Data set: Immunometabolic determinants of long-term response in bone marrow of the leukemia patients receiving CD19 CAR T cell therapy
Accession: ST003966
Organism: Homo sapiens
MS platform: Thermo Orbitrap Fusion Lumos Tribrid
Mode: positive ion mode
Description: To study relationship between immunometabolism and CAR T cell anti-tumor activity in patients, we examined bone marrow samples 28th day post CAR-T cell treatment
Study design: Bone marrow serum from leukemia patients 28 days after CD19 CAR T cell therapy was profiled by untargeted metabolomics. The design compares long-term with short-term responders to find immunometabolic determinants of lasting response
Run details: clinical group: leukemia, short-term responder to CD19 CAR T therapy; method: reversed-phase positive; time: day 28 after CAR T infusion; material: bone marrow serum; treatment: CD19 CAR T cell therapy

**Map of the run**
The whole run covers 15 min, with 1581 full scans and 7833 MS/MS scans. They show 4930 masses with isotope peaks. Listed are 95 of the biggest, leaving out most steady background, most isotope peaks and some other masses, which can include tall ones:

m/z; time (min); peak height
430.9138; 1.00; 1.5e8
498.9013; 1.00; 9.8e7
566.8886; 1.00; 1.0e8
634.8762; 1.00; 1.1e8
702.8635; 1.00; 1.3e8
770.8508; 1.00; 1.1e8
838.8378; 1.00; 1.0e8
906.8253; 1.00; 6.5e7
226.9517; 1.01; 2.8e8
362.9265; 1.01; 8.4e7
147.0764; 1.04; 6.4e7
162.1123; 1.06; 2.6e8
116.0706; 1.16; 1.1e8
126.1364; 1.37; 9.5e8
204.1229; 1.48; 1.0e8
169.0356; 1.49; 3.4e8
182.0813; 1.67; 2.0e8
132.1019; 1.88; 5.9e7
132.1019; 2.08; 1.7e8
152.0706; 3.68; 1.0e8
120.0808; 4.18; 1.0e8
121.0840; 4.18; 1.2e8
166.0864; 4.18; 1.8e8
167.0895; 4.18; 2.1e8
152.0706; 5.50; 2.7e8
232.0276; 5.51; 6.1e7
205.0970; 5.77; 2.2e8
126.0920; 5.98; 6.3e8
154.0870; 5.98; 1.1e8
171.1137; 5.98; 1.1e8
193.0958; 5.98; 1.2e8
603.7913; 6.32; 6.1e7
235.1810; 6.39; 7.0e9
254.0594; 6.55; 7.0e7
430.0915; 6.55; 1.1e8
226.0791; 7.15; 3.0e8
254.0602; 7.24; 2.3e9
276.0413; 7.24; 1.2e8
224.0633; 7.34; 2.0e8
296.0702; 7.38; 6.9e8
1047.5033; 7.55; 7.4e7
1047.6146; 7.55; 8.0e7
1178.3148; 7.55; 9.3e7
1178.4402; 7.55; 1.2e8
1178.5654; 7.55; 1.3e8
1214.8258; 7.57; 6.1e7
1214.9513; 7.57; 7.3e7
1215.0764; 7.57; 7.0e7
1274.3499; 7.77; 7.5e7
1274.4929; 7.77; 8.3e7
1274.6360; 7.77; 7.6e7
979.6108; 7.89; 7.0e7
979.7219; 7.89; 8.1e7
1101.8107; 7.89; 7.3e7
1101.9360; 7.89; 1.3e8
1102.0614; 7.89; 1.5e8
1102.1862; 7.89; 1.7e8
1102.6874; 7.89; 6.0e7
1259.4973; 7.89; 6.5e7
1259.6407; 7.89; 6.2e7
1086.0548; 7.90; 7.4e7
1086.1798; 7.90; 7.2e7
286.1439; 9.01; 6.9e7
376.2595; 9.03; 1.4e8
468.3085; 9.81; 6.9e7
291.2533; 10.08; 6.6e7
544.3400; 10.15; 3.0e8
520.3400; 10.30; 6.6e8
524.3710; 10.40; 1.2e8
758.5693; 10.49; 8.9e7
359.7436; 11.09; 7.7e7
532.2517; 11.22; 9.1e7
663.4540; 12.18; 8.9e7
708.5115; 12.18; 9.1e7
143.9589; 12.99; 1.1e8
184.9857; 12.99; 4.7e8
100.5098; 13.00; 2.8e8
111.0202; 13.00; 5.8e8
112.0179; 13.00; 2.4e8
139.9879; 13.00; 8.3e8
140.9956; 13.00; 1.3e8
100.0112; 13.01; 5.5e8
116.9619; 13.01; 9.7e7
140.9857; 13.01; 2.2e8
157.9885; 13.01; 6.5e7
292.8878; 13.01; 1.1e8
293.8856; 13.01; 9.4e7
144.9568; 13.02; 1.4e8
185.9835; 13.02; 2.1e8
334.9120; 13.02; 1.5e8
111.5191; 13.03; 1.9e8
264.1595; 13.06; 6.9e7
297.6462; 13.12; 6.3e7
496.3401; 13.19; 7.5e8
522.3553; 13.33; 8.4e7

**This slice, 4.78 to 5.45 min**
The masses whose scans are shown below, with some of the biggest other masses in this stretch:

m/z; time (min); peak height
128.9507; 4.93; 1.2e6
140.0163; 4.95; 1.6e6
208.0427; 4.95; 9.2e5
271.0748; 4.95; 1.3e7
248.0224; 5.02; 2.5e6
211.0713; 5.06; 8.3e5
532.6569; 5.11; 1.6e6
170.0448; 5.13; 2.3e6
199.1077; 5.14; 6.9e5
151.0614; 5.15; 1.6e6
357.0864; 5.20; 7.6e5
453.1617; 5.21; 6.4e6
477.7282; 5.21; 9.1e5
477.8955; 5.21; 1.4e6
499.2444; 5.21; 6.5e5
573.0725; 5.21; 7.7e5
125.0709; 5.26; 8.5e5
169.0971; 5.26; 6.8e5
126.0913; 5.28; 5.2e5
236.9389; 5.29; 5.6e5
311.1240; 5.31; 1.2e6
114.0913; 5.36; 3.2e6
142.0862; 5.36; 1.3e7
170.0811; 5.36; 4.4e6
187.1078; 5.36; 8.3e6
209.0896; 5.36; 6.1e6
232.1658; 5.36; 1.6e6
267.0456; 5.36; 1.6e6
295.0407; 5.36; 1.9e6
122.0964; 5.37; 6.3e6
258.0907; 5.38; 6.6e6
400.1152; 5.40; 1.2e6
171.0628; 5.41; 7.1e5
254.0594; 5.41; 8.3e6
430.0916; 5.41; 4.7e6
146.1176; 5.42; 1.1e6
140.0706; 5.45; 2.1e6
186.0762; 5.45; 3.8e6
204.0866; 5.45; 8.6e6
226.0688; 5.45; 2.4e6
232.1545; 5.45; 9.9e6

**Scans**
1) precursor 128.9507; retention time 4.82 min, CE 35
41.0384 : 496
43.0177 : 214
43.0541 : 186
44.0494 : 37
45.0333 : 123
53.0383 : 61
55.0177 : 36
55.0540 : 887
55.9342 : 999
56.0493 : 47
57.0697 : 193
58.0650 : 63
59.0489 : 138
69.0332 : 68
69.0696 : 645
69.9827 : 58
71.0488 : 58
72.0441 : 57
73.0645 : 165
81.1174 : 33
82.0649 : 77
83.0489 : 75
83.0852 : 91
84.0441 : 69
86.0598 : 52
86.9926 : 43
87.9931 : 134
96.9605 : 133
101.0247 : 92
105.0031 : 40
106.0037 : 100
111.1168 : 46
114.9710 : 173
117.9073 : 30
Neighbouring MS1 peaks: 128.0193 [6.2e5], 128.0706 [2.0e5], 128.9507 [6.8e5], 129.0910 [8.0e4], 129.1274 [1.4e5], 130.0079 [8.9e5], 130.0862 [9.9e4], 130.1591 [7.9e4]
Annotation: Tentative composition C2H3Cl2O2+. This spectrum alone may not be enough to confirm it. Much of the strong signal is not assigned to this ion.

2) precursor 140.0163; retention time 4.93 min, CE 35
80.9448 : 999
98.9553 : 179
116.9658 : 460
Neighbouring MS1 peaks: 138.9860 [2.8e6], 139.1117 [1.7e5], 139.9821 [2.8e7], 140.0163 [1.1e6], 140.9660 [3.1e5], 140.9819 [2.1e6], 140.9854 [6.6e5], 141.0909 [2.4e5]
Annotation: Likely inorganic or metal-containing ion. The spectrum may be mixed.

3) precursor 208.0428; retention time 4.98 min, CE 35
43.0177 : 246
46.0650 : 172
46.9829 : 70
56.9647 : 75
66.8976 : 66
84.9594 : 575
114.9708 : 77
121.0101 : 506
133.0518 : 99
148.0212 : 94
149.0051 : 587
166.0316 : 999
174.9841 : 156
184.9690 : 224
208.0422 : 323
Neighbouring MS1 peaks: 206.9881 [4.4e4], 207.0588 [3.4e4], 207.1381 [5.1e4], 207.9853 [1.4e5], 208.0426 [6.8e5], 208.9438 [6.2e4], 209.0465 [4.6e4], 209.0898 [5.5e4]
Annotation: Likely formula C10H9NO2S ([M+H]+, ion C10H10NO2S+). This spectrum alone may not be enough to confirm it.
Chance of each structure for C10H9NO2S [M+H]+:
- N-(3-hydroxy-1-benzothiophen-5-yl)acetamide, CC(=O)Nc1ccc2scc(O)c2c1, p=16%
- not listed, p=84%

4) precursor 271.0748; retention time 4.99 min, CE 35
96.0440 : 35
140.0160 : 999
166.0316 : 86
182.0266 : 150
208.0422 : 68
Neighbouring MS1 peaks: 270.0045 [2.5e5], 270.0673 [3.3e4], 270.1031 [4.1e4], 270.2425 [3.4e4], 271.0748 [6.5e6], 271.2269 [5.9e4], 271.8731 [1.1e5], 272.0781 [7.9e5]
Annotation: Assigned ions: 182.0266 C8H8NO2S+, 166.0316 C8H8NOS+, 140.0160 C6H6NOS+. Tentatively 3-(Cystein-S-yl)paracetamol, CC(=O)Nc1ccc(O)c(SCC(N)C(=O)O)c1 (C11H14N2O4S, [M+H]+). Likely class: Carboxylic acids and derivatives.
Chance of each structure for C11H14N2O4S [M+H]+:
- 3-(Cystein-S-yl)paracetamol, CC(=O)Nc1ccc(O)c(SCC(N)C(=O)O)c1, p=58%
- CC(=O)Nc1ccc(O)cc1SCC(N)C(=O)O, p=4%
- not listed, p=38%

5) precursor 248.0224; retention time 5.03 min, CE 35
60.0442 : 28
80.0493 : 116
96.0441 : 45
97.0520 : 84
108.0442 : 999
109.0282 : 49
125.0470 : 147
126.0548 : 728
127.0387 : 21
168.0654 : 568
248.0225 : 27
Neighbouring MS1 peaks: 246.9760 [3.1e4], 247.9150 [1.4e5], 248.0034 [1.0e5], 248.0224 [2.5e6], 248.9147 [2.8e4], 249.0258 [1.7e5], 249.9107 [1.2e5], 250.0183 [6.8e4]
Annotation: Neutral losses: O3S (sulfur trioxide) to 168.0654. Level 3: C8H9NO6S | [M+H]+ | CC(=O)Nc1ccc(OS(=O)(=O)O)cc1O or isomer

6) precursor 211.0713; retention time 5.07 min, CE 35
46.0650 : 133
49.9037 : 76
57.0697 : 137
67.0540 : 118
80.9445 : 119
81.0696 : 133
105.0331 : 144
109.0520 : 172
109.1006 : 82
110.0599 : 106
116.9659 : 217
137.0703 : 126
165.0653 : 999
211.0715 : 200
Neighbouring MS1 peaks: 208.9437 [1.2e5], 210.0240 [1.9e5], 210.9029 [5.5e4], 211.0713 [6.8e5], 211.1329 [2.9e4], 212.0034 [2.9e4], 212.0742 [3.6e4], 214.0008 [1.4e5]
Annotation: Likely formula C9H10N2O4 ([M+H]+, ion C9H11N2O4+).

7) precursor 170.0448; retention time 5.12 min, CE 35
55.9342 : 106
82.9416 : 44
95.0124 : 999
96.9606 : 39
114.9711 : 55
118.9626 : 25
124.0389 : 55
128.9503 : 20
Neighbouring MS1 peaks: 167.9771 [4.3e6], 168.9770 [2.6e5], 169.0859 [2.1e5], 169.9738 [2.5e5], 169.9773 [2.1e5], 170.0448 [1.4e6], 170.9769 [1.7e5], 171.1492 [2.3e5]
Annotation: Ion formula C7H8NO4+; adduct and structure open. Likely class: Carboxylic acids and derivatives.

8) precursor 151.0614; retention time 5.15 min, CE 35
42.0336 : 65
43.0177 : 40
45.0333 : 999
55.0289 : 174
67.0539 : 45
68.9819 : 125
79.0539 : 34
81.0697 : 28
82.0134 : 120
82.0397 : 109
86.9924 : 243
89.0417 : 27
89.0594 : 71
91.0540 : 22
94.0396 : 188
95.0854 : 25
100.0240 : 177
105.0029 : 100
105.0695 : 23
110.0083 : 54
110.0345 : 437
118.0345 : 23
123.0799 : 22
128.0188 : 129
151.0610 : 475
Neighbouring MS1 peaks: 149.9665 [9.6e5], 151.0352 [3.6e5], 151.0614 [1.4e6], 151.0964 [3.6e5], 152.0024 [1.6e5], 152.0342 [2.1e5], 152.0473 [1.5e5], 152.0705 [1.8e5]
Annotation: Ion formula C6H7N4O+; adduct and structure open.

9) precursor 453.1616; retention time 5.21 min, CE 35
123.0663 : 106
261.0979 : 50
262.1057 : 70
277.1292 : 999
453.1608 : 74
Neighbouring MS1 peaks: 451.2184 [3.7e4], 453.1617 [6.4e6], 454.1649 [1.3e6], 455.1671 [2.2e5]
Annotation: Likely formula C19H24N4O9 ([M+H]+, ion C19H25N4O9+).

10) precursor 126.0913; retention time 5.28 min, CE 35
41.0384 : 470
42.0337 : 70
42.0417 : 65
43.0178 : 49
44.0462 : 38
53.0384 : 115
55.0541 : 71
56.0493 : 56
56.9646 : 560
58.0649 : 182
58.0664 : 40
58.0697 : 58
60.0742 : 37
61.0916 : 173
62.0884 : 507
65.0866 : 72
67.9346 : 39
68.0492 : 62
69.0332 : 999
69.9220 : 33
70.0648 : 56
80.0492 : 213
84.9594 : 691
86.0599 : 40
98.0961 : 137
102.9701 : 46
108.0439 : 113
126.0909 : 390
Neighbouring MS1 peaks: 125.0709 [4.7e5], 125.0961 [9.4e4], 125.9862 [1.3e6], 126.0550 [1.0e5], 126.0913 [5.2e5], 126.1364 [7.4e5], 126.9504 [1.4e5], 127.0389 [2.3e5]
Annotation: Assigned ions: 98.0961 C6H12N+, 80.0492 C5H6N+, 69.0332 C4H5O+, 58.0649 C3H8N+, 53.0384 C4H5+, 41.0384 C3H5+. Ion formula C7H12NO+; adduct and structure open.
Chance of each structure for C7H13NO2 [M+H-H2O]+:
- N-(2-Hydroxypropyl)methacrylamide, C=C(C)C(=O)NCC(C)O, p=15%
- not listed, p=85%

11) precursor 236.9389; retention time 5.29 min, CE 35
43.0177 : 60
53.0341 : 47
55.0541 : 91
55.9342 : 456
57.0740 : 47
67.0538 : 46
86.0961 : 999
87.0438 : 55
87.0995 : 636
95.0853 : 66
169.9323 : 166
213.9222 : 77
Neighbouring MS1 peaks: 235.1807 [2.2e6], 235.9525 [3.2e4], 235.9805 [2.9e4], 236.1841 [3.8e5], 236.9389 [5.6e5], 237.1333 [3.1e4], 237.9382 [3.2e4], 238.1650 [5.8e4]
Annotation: Likely inorganic or metal-containing ion.

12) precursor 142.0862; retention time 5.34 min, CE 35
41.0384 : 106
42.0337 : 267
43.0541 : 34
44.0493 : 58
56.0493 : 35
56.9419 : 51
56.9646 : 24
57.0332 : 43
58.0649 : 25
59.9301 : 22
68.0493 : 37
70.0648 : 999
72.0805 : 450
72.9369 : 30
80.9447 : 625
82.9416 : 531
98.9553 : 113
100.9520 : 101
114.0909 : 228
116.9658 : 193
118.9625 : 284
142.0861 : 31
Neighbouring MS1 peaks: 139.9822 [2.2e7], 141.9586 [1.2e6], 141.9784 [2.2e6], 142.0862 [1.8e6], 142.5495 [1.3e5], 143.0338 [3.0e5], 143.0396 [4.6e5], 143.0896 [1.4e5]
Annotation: Ion formula C7H12NO2+; adduct and structure open.

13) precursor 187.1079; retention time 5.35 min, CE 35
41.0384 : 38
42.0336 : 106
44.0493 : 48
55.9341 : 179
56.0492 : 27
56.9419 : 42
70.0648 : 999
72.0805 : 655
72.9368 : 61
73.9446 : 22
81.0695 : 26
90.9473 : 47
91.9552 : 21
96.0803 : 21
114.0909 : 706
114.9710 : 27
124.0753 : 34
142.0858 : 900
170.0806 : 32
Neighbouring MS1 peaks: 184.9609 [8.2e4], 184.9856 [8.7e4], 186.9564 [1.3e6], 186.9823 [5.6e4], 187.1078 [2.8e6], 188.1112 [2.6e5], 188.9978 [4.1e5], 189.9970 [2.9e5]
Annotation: Likely formula C8H14N2O3 ([M+H]+, ion C8H15N2O3+).

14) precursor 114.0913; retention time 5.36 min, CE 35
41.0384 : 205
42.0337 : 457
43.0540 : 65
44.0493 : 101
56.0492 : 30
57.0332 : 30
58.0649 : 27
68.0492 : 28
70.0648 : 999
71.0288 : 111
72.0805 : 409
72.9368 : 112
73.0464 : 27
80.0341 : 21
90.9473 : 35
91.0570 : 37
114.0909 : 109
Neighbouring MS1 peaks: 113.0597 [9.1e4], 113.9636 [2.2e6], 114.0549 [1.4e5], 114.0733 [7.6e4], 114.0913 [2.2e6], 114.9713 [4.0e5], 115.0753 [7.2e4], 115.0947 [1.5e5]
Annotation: Likely formula C6H11NO ([M+H]+, ion C6H12NO+).

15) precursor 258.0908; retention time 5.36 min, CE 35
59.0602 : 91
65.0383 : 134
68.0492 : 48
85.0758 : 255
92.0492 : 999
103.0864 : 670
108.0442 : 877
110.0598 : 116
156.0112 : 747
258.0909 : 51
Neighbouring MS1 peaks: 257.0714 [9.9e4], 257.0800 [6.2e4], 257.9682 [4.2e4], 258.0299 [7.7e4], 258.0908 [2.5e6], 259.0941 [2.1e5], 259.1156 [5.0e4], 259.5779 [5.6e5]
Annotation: Assigned ions: 156.0112 C6H6NO2S+, 108.0442 C6H6NO+, 103.0864 C4H11N2O+, 92.0492 C6H6N+, 85.0758 C4H9N2+, 65.0383 C5H5+. Likely formula C10H15N3O3S ([M+H]+, ion C10H16N3O3S+).

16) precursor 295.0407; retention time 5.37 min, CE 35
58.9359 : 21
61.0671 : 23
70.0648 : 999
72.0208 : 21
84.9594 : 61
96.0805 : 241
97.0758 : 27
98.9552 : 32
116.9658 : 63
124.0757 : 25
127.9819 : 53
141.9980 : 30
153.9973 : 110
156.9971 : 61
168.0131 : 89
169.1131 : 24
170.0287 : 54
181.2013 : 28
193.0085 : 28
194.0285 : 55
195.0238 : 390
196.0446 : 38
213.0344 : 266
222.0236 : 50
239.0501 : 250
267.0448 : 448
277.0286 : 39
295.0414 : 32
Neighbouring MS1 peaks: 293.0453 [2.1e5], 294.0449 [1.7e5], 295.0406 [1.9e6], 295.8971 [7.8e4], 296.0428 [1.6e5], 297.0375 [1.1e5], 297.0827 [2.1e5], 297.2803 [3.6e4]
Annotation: Fragments: 267.0448 C7H11N2O9+, 70.0648 C4H8N+. Formula C8H10N2O10 ([M+H]+), rings plus double bonds: 5. No structure assigned.

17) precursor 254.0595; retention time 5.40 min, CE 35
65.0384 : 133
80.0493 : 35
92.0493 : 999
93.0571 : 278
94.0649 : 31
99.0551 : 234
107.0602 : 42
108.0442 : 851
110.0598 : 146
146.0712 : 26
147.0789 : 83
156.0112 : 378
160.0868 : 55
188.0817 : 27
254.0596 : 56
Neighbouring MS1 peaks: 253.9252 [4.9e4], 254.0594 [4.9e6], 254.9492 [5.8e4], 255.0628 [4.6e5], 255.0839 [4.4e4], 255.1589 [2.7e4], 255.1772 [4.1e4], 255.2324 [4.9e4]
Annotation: Assigned ions: 156.0112 C6H6NO2S+, 110.0598 C6H8NO+, 108.0442 C6H6NO+, 99.0551 C4H7N2O+, 92.0493 C6H6N+, 65.0384 C5H5+. Ion formula C10H12N3O3S+; adduct and structure open.

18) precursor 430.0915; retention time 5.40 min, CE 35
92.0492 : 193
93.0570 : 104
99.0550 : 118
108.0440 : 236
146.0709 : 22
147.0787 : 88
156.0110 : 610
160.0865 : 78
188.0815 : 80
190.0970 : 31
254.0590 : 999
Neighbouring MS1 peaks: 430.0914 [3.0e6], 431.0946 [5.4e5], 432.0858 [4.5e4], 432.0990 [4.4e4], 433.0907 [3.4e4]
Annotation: Assigned product ions: 254.0590 C10H12N3O3S+, 188.0815 C10H10N3O+, 156.0110 C6H6NO2S+, 108.0440 C6H6NO+, 99.0550 C4H7N2O+, 92.0492 C6H6N+. [M+H]+ of C16H19N3O9S, probably Cc1cc(N(C2OC(C(=O)O)C(O)C(O)C2O)S(=O)(=O)c2ccc(N)cc2)no1. Likely class: Organooxygen compounds.
Chance of each structure for C16H19N3O9S [M+H]+:
- Cc1cc(N(C2OC(C(=O)O)C(O)C(O)C2O)S(=O)(=O)c2ccc(N)cc2)no1, p=72%
- Cc1cc(N(C(=O)C2OC(O)C(O)C(O)C2O)S(=O)(=O)c2ccc(N)cc2)no1, p=4%
- not listed, p=24%

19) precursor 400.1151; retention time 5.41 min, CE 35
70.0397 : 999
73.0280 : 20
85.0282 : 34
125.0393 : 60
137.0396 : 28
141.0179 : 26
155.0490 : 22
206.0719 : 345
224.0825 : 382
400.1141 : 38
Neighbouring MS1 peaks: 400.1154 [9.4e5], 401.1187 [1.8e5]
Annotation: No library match. Candidate ion formulas, none certain: C14H23N3NaO7S+, score 0.10. Precursor loses C6H8O6 to 224.0825. By mass alone: 70.0397 C2H4N3+.

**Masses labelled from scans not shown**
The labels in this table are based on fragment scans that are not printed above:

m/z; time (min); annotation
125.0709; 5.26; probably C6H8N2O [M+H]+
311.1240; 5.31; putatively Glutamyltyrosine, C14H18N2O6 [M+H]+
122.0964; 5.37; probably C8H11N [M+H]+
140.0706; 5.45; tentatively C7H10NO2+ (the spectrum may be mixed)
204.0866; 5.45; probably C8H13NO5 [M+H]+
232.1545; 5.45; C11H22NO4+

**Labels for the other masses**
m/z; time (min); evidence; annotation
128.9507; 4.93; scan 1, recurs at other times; tentatively C2H3Cl2O2+ (the spectrum may be mixed) (perhaps background, or a peak's tail)
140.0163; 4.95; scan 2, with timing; probably an in-source fragment of the molecule that gives 271.0748 (tentatively 3-(Cystein-S-yl)paracetamol)
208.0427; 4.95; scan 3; probably C10H9NO2S [M+H]+
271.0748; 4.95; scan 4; tentatively 3-(Cystein-S-yl)paracetamol, C11H14N2O4S [M+H]+
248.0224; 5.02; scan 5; tentatively CC(=O)Nc1ccc(OS(=O)(=O)O)cc1O or an isomer, C8H9NO6S [M+H]+
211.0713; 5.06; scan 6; probably C9H10N2O4 [M+H]+
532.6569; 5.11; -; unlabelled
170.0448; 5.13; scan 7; C7H8NO4+
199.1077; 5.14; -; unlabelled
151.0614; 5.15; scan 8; C6H7N4O+
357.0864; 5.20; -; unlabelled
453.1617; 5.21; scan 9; probably C19H24N4O9 [M+H]+
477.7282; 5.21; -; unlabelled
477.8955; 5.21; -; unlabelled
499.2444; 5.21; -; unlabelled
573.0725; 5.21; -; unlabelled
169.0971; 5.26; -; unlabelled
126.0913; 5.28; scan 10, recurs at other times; C7H12NO+ (perhaps background, or a peak's tail)
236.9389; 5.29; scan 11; probably an inorganic or metal-containing ion
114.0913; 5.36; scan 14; probably C6H11NO [M+H]+
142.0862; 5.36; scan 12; C7H12NO2+
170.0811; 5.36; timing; probably [M+H-NH3]+ of the molecule that gives 187.1078 (C8H14N2O3)
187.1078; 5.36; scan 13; probably C8H14N2O3 [M+H]+
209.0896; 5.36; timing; probably [M+Na]+ of the molecule that gives 187.1078 (C8H14N2O3)
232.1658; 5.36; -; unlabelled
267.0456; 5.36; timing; probably an in-source fragment of the molecule that gives 295.0407 (C8H10N2O10)
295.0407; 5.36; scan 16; probably C8H10N2O10 [M+H]+
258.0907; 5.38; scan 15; probably C10H15N3O3S [M+H]+
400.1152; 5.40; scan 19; unlabelled
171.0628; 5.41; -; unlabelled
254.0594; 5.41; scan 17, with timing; C10H12N3O3S+, probably an in-source fragment of the molecule that gives 430.0916 (C16H19N3O9S)
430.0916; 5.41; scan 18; likely Cc1cc(N(C2OC(C(=O)O)C(O)C(O)C2O)S(=O)(=O)c2ccc(N)cc2)no1, C16H19N3O9S [M+H]+
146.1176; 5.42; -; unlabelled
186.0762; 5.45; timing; probably [M+H-H2O]+ of the molecule that gives 204.0866 (C8H13NO5)
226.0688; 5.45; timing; probably [M+Na]+ of the molecule that gives 204.0866 (C8H13NO5)

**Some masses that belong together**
- At 4.95 min, 2 masses probably come from one molecule, tentatively 3-(Cystein-S-yl)paracetamol (C11H14N2O4S): 271.0748 [M+H]+ and 140.0163 fragment.
- At 5.36 min, 3 masses probably come from one molecule, C8H14N2O3: 187.1078 [M+H]+, 209.0896 [M+Na]+ and 170.0811 [M+H-NH3]+.
- At 5.36 min, 2 masses probably come from one molecule, C8H10N2O10: 295.0407 [M+H]+ and 267.0456 fragment.
- At 5.41 min, 2 masses probably come from one molecule, likely Cc1cc(N(C2OC(C(=O)O)C(O)C(O)C2O)S(=O)(=O)c2ccc(N)cc2)no1 (C16H19N3O9S): 430.0916 [M+H]+ and 254.0594 fragment.
- At 5.45 min, 3 masses probably come from one molecule, C8H13NO5: 204.0866 [M+H]+, 226.0688 [M+Na]+ and 186.0762 [M+H-H2O]+.